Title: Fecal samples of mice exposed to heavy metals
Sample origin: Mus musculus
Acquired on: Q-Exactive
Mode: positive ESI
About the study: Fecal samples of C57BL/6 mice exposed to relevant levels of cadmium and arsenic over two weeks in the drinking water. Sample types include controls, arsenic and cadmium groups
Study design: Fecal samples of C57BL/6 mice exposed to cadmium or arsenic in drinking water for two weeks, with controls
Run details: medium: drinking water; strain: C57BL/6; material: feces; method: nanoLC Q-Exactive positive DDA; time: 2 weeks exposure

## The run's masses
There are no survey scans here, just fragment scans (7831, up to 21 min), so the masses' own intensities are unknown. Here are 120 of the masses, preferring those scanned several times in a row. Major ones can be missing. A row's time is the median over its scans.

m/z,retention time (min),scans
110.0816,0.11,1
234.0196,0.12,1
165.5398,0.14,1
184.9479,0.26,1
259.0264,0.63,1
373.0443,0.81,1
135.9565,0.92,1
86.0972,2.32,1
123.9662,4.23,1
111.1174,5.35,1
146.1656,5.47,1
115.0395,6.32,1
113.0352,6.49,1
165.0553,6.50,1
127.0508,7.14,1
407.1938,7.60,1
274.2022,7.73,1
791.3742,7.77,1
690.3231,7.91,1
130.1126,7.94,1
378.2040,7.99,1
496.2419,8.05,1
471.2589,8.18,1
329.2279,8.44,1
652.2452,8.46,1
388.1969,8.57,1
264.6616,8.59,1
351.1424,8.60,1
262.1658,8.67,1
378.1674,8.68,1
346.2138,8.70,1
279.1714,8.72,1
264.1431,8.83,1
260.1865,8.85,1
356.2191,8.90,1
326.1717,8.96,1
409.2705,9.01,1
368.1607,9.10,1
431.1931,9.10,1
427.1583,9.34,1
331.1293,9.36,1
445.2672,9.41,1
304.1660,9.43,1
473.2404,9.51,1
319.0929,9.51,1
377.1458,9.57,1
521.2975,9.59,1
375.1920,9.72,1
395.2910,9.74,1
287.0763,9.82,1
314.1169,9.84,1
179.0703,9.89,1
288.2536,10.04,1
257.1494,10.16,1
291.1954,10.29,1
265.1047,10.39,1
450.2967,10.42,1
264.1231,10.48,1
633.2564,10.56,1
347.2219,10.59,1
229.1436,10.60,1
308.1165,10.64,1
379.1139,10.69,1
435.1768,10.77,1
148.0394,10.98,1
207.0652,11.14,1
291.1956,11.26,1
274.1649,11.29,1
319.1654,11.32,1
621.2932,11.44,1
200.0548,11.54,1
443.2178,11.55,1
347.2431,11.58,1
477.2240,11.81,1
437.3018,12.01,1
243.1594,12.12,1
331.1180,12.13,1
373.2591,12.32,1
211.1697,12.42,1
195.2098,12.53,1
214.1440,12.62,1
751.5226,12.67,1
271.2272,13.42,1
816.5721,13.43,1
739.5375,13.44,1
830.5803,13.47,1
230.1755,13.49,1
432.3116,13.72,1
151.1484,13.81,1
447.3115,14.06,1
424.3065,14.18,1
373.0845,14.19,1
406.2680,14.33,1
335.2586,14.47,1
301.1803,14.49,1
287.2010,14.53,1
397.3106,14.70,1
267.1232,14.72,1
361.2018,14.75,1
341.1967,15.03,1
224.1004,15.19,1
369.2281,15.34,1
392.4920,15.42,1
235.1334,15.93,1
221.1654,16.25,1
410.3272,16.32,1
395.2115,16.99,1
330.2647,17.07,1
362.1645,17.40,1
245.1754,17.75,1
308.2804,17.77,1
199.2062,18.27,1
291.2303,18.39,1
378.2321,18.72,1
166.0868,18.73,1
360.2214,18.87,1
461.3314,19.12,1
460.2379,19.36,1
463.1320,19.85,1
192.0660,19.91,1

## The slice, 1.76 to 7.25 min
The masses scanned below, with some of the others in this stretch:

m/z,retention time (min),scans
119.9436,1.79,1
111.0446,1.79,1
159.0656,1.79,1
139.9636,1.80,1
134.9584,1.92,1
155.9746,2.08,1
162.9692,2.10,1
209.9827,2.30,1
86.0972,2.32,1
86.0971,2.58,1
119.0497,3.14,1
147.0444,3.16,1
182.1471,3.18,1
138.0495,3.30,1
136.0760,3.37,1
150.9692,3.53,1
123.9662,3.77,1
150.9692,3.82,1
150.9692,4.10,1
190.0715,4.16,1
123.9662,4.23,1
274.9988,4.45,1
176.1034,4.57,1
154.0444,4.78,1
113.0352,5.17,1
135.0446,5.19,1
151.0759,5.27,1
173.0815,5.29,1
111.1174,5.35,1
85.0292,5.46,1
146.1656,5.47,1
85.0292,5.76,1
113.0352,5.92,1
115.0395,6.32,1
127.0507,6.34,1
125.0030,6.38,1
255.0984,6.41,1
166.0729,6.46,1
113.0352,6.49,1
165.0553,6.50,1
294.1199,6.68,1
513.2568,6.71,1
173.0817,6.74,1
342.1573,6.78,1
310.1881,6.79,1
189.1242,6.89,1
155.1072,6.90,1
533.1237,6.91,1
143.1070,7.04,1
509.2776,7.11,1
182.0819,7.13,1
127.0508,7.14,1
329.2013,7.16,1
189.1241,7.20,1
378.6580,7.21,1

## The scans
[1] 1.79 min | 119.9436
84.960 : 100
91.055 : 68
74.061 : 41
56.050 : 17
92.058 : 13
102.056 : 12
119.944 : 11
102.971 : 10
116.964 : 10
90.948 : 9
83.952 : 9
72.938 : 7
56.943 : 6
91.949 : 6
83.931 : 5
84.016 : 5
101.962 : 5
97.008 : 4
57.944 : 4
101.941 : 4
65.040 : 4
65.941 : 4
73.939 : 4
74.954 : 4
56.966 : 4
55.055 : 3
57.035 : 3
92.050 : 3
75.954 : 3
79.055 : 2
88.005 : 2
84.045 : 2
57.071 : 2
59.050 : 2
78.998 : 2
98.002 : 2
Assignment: Unassigned.

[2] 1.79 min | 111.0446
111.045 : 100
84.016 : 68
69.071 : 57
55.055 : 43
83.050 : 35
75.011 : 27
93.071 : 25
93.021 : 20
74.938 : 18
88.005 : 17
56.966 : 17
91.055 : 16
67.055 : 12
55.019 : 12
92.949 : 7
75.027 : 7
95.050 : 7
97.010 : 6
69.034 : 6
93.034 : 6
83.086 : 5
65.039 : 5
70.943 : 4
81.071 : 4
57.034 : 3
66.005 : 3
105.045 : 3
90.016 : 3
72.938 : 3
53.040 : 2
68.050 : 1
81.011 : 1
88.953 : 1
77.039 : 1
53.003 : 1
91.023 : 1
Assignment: Tentative composition C6H7O2+. A better scan would help confirm this.

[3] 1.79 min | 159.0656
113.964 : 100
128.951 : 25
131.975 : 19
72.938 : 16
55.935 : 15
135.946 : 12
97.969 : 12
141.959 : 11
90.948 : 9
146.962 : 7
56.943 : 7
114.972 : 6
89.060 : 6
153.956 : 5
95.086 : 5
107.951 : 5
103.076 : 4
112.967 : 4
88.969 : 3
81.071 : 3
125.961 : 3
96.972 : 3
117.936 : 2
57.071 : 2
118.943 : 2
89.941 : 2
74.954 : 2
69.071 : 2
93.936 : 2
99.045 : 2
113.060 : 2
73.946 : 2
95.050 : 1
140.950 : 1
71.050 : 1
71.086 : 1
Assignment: Ion C7H11O4+, likely [M+H]+ of C7H10O4; structure open. Much of the strong signal is not assigned to this ion.

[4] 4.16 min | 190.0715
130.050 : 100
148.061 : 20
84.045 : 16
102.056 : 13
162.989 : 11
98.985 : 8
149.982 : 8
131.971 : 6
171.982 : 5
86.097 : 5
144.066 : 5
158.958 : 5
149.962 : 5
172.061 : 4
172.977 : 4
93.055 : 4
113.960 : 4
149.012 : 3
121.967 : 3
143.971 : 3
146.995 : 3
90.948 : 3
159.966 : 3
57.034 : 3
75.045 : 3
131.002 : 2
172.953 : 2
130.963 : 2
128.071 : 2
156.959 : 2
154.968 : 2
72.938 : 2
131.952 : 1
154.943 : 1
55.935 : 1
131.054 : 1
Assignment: Ion C7H12NO5+, likely [M+H]+ of C7H11NO5; structure open.
Fragment ions: 172.061 C7H10NO4+; 148.061 C5H10NO4+; 144.066 C6H10NO3+; 130.050 C5H8NO3+; 102.056 C4H8NO2+; 84.045 C4H6NO+
Structure candidates for C7H11NO5 [M+H]+, most likely first: N-acetyl-dl-glutamic acid, CC(=O)NC(CCC(=O)O)C(=O)O, p=0.34; none of these, p=0.66

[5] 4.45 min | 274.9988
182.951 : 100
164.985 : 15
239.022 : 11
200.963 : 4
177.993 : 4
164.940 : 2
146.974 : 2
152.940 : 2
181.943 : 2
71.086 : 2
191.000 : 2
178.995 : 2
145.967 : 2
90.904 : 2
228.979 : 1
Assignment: Reads as inorganic or metal-containing ion.

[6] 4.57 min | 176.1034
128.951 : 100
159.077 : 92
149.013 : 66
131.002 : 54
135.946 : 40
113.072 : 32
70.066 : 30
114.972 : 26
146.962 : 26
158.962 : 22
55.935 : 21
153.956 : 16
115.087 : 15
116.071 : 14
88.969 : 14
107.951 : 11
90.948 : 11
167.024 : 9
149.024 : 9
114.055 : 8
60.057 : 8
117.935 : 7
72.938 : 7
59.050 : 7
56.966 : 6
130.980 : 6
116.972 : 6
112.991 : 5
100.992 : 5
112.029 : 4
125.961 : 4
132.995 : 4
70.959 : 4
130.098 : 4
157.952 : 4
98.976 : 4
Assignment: Composition C6H14N3O3+; not identified further. Much of the strong signal is not assigned to this ion.

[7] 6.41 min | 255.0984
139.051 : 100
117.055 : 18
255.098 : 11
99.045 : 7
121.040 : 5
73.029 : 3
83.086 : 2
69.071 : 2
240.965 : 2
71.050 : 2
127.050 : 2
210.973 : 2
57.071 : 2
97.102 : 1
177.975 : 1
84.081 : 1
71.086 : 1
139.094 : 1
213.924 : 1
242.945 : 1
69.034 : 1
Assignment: Composition C11H15N2O5+; not identified further.
Fragment ions: 255.098 C11H15N2O5+ precursor; 139.051 C6H7N2O2+; 121.040 C6H5N2O+; 117.055 C5H9O3+; 99.045 C5H7O2+

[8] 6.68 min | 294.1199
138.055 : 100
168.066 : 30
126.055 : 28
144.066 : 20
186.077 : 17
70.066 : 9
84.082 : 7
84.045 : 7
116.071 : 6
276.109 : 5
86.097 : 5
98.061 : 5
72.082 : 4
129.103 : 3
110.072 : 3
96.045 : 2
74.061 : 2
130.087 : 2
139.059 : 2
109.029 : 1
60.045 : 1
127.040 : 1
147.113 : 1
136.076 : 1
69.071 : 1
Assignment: [M+H]+ of N-Acetylmuramic Acid (C11H19NO8); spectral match. CC(O)=NC1C(O)OC(CO)C(O)C1OC(C)C(=O)O. Class: Organic oxygen compounds / Organooxygen compounds.
Fragment ions: 276.109 C11H18NO7+; 186.077 C8H12NO4+; 168.066 C8H10NO3+; 144.066 C6H10NO3+; 138.055 C7H8NO2+; 127.040 C6H7O3+; 126.055 C6H8NO2+; 109.029 C6H5O2+; 98.061 C5H8NO+; 96.045 C5H6NO+; 84.045 C4H6NO+; 60.045 C2H6NO+

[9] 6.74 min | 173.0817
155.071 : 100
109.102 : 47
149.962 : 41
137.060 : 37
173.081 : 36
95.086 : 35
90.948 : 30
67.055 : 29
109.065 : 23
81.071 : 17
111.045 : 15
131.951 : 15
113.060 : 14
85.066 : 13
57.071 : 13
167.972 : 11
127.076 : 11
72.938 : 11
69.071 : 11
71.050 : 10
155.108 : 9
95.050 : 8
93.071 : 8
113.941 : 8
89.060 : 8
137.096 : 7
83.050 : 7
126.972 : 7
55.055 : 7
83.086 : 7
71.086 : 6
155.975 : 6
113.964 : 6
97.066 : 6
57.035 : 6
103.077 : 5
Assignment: Composition C8H13O4+; not identified further. May be an in-source fragment.
Fragment ions: 173.081 C8H13O4+ precursor; 155.071 C8H11O3+; 137.060 C8H9O2+; 127.076 C7H11O2+; 113.060 C6H9O2+; 111.045 C6H7O2+; 109.065 C7H9O+; 103.077 C5H11O2+; 97.066 C6H9O+; 95.086 C7H11+; 95.050 C6H7O+; 93.071 C7H9+; 89.060 C4H9O2+; 85.066 C5H9O+; 83.086 C6H11+; 83.050 C5H7O+; 81.071 C6H9+; 71.086 C5H11+; 71.050 C4H7O+; 69.071 C5H9+; 67.055 C5H7+; 57.071 C4H9+; 57.035 C3H5O+; 55.055 C4H7+

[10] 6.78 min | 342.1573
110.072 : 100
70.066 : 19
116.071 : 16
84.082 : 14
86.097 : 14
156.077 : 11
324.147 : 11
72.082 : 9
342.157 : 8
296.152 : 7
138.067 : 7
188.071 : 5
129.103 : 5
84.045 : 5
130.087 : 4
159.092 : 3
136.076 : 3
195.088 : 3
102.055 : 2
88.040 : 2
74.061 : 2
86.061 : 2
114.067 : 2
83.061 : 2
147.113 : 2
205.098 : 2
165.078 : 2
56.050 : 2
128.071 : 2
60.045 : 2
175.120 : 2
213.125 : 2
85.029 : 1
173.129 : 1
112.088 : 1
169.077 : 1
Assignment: Tentative: His Trp from METLIN (C17H19N5O3, [M+H]+), NC(Cc1c[nH]cn1)C(=O)NC(Cc1c[nH]c2ccccc12)C(=O)O, or a close isomer. (Organic acids and derivatives > Carboxylic acids and derivatives).
Fragment ions: 342.157 C17H20N5O3+ precursor; 324.147 C17H18N5O2+; 296.152 C16H18N5O+; 205.098 C11H13N2O2+; 195.088 C8H11N4O2+; 188.071 C11H10NO2+; 165.078 C7H9N4O+; 159.092 C10H11N2+; 156.077 C6H10N3O2+; 138.067 C6H8N3O+; 110.072 C5H8N3+; 83.061 C4H7N2+

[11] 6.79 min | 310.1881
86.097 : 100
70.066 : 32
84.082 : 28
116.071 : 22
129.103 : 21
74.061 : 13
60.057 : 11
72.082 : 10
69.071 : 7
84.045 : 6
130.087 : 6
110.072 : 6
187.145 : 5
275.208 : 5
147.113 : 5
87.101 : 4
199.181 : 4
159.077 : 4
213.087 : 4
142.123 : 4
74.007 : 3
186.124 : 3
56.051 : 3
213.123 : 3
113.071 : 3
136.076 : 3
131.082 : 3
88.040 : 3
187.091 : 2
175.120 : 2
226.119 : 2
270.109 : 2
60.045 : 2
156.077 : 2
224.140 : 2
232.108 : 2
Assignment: Small ions: 130.087 C6H12NO2+, 116.071 C5H10NO2+, 86.097 C5H12N+, 84.082 C5H10N+, 84.045 C4H6NO+, 74.061 C3H8NO+, 72.082 C4H10N+, 70.066 C4H8N+, 69.071 C5H9+. Possible markers: 86.097 (leucine or isoleucine immonium), 84.082 (lysine or pipecolate immonium), 70.066 (proline immonium).

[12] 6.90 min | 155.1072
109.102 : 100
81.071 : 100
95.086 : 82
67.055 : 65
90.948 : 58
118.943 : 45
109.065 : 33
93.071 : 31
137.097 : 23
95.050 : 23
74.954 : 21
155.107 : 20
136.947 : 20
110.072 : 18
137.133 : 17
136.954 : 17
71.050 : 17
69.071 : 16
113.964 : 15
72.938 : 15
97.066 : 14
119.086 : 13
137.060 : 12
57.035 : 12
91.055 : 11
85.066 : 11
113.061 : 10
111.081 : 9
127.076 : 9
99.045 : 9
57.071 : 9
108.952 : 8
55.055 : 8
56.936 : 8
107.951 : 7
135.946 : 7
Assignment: Ion C9H15O2+, likely [M+H]+ of C9H14O2; structure open.
Fragment ions: 155.107 C9H15O2+ precursor; 137.097 C9H13O+; 127.076 C7H11O2+; 119.086 C9H11+; 113.061 C6H9O2+; 111.081 C7H11O+; 109.102 C8H13+; 109.065 C7H9O+; 99.045 C5H7O2+; 97.066 C6H9O+; 95.086 C7H11+; 95.050 C6H7O+; 93.071 C7H9+; 91.055 C7H7+; 85.066 C5H9O+; 81.071 C6H9+; 71.050 C4H7O+; 69.071 C5H9+; 67.055 C5H7+; 57.071 C4H9+; 57.035 C3H5O+; 55.055 C4H7+

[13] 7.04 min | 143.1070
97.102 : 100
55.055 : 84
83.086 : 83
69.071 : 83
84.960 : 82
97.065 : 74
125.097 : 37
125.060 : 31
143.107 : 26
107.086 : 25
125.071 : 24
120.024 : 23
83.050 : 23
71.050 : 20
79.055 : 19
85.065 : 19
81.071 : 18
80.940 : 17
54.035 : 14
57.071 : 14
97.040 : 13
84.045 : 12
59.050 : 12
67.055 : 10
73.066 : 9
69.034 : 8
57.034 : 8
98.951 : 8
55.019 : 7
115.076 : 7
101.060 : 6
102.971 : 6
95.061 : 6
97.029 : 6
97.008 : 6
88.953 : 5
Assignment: Ion C8H15O2+, likely [M+H]+ of C8H14O2; structure open.
Fragment ions: 143.107 C8H15O2+ precursor; 125.097 C8H13O+; 115.076 C6H11O2+; 107.086 C8H11+; 101.060 C5H9O2+; 97.102 C7H13+; 97.065 C6H9O+; 85.065 C5H9O+; 83.086 C6H11+; 83.050 C5H7O+; 81.071 C6H9+; 79.055 C6H7+; 73.066 C4H9O+; 71.050 C4H7O+; 69.071 C5H9+; 69.034 C4H5O+; 67.055 C5H7+; 59.050 C3H7O+; 57.071 C4H9+; 57.034 C3H5O+; 55.055 C4H7+; 55.019 C3H3O+

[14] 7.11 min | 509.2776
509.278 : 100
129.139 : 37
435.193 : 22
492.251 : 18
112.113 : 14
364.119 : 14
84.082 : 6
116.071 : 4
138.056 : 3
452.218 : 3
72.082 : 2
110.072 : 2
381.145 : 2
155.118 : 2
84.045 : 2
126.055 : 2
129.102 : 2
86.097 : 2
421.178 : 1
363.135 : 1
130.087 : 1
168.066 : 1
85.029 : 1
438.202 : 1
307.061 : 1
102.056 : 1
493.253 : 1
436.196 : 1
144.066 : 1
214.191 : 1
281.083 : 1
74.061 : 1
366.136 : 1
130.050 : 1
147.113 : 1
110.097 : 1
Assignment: Ion C28H37N4O5+, likely [M+H]+ of C28H36N4O5; structure open.
Fragment ions: 509.278 C28H37N4O5+ precursor; 492.251 C28H34N3O5+; 452.218 C25H30N3O5+; 435.193 C25H27N2O5+; 421.178 C24H25N2O5+; 381.145 C21H21N2O5+; 364.119 C21H18NO5+; 155.118 C8H15N2O+; 138.056 C7H8NO2+; 129.139 C7H17N2+; 129.102 C6H13N2O+; 126.055 C6H8NO2+; 116.071 C5H10NO2+; 112.113 C7H14N+; 110.072 C5H8N3+; 86.097 C5H12N+; 84.082 C5H10N+; 84.045 C4H6NO+; 72.082 C4H10N+

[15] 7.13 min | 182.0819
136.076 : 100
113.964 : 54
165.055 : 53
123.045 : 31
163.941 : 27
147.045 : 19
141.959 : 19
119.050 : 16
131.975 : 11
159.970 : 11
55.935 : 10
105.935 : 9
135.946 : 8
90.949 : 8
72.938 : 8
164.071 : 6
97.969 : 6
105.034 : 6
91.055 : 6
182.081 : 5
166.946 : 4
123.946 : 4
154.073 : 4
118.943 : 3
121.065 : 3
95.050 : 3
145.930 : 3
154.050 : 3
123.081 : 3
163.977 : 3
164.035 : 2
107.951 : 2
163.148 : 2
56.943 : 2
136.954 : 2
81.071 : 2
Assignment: C9H11NO3, seen as [M+H]+; assigned to Tyrosine, NC(Cc1ccc(O)cc1)C(=O)O. Class: Carboxylic acids and derivatives.
Fragment ions: 182.081 C9H12NO3+ precursor; 165.055 C9H9O3+; 164.071 C9H10NO2+; 147.045 C9H7O2+; 136.076 C8H10NO+ tyrosine immonium; 123.045 C7H7O2+; 119.050 C8H7O+; 105.034 C7H5O+; 91.055 C7H7+ benzyl/tropylium
Structure candidates for C9H11NO3 [M+H]+, most likely first: Tyrosine, NC(Cc1ccc(O)cc1)C(=O)O, p=0.91; none of these, p=0.09

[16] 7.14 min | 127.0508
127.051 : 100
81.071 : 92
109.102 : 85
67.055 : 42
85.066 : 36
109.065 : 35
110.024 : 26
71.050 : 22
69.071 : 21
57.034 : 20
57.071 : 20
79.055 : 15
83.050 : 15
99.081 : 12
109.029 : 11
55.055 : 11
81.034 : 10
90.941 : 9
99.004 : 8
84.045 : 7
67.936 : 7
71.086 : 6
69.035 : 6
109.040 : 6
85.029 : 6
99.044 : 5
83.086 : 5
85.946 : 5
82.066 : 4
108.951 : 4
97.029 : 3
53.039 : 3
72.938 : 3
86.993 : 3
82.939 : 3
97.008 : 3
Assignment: Ion C5H7N2O2+, likely [M+H]+ of C5H6N2O2; structure open. Much of the strong signal is not assigned to this ion.

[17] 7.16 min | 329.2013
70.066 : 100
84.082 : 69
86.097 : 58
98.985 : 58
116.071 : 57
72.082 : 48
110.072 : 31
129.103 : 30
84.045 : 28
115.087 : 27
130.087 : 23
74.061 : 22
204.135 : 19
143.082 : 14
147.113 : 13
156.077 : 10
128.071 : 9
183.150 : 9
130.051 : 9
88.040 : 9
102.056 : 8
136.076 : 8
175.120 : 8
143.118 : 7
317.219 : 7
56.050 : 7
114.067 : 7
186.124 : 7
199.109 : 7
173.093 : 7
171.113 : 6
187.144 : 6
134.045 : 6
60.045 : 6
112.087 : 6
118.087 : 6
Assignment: Small ions: 156.077 C6H10N3O2+, 147.113 C6H15N2O2+, 143.082 C6H11N2O2+, 136.076 C8H10NO+, 118.087 C5H12NO2+, 116.071 C5H10NO2+, 115.087 C5H11N2O+, 114.067 C4H8N3O+, 112.087 C5H10N3+, 102.056 C4H8NO2+, 88.040 C3H6NO2+, 86.097 C5H12N+, 84.082 C5H10N+, 84.045 C4H6NO+, 74.061 C3H8NO+, 72.082 C4H10N+, 70.066 C4H8N+, 60.045 C2H6NO+, 56.050 C3H6N+. Possible markers: 86.097 (leucine or isoleucine immonium), 84.082 (lysine or pipecolate immonium), 84.045 (glutamate or glutamine fragment).

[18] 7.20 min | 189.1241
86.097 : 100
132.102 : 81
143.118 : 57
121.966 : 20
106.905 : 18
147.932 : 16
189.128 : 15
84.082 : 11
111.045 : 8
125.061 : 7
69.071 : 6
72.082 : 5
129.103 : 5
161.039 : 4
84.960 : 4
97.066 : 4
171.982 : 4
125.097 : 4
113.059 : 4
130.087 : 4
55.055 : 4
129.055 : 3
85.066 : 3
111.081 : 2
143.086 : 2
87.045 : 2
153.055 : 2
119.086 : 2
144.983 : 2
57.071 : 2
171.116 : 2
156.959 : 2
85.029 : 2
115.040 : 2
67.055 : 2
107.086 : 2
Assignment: Ion C8H17N2O3+, likely [M+H]+ of C8H16N2O3; structure open. Class: Carboxylic acids and derivatives.
Fragment ions: 143.118 C7H15N2O+; 132.102 C6H14NO2+; 129.103 C6H13N2O+; 125.061 C7H9O2+; 111.045 C6H7O2+; 97.066 C6H9O+; 86.097 C5H12N+; 84.082 C5H10N+; 72.082 C4H10N+; 69.071 C5H9+

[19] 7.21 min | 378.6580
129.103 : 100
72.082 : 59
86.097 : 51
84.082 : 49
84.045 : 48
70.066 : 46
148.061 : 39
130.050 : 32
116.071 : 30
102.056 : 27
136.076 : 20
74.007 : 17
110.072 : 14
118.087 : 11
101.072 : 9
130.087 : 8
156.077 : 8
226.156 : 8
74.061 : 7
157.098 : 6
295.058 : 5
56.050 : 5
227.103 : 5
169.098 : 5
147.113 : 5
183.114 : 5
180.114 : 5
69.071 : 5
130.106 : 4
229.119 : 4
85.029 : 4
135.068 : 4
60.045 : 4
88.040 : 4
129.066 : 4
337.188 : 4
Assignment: Small ions: 156.077 C6H10N3O2+, 147.113 C6H15N2O2+, 130.050 C5H8NO3+, 118.087 C5H12NO2+, 116.071 C5H10NO2+, 102.056 C4H8NO2+, 101.072 C4H9N2O+, 86.097 C5H12N+, 84.082 C5H10N+, 84.045 C4H6NO+, 74.061 C3H8NO+, 72.082 C4H10N+, 70.066 C4H8N+, 56.050 C3H6N+. Possible markers: 86.097 (leucine or isoleucine immonium), 84.082 (lysine or pipecolate immonium), 84.045 (glutamate or glutamine fragment).

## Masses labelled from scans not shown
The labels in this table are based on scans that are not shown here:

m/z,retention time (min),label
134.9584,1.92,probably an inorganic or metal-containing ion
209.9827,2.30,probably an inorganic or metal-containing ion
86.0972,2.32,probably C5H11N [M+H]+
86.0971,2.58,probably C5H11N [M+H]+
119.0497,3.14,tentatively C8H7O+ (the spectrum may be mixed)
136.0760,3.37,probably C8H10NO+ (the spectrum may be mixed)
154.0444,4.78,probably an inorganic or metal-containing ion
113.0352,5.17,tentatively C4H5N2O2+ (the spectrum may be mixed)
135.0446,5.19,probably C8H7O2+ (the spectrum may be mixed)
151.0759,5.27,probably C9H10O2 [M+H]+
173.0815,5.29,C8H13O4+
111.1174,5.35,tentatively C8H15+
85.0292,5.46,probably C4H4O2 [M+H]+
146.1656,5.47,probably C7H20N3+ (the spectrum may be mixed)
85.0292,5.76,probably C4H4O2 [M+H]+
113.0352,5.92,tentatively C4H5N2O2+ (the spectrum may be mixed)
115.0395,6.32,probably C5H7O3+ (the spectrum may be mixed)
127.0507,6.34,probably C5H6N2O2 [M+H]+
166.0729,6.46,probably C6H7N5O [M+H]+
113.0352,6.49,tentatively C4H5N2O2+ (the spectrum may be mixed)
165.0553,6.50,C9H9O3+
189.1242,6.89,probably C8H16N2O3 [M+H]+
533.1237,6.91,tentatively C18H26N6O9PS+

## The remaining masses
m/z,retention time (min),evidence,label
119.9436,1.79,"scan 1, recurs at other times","unknown (perhaps background, or a peak's tail)"
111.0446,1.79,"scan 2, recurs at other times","tentatively C6H7O2+ (perhaps background, or a peak's tail)"
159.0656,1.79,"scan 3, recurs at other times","probably C7H10O4 [M+H]+ (the spectrum may be mixed) (perhaps background, or a peak's tail)"
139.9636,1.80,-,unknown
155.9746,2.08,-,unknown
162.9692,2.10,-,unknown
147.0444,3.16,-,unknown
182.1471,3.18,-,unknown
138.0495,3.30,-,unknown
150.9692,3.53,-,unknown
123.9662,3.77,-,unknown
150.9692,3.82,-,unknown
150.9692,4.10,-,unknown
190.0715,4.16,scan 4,probably C7H11NO5 [M+H]+
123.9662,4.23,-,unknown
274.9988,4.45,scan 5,probably an inorganic or metal-containing ion
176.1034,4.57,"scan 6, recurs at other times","probably C6H14N3O3+ (the spectrum may be mixed) (perhaps background, or a peak's tail)"
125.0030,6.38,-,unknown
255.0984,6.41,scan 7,C11H15N2O5+
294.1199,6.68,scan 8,"putatively N-Acetylmuramic Acid, C11H19NO8 [M+H]+"
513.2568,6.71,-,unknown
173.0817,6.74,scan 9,C8H13O4+
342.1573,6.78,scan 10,"tentatively His Trp from METLIN or an isomer, C17H19N5O3 [M+H]+"
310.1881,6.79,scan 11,unknown
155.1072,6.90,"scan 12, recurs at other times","probably C9H14O2 [M+H]+ (perhaps background, or a peak's tail)"
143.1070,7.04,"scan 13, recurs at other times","probably C8H14O2 [M+H]+ (perhaps background, or a peak's tail)"
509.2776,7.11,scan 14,probably C28H36N4O5 [M+H]+
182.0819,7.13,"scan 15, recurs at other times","Tyrosine, C9H11NO3 [M+H]+ (perhaps background, or a peak's tail)"
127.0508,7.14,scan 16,probably C5H6N2O2 [M+H]+ (the spectrum may be mixed)
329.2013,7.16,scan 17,unknown
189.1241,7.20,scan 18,probably C8H16N2O3 [M+H]+
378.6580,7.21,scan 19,unknown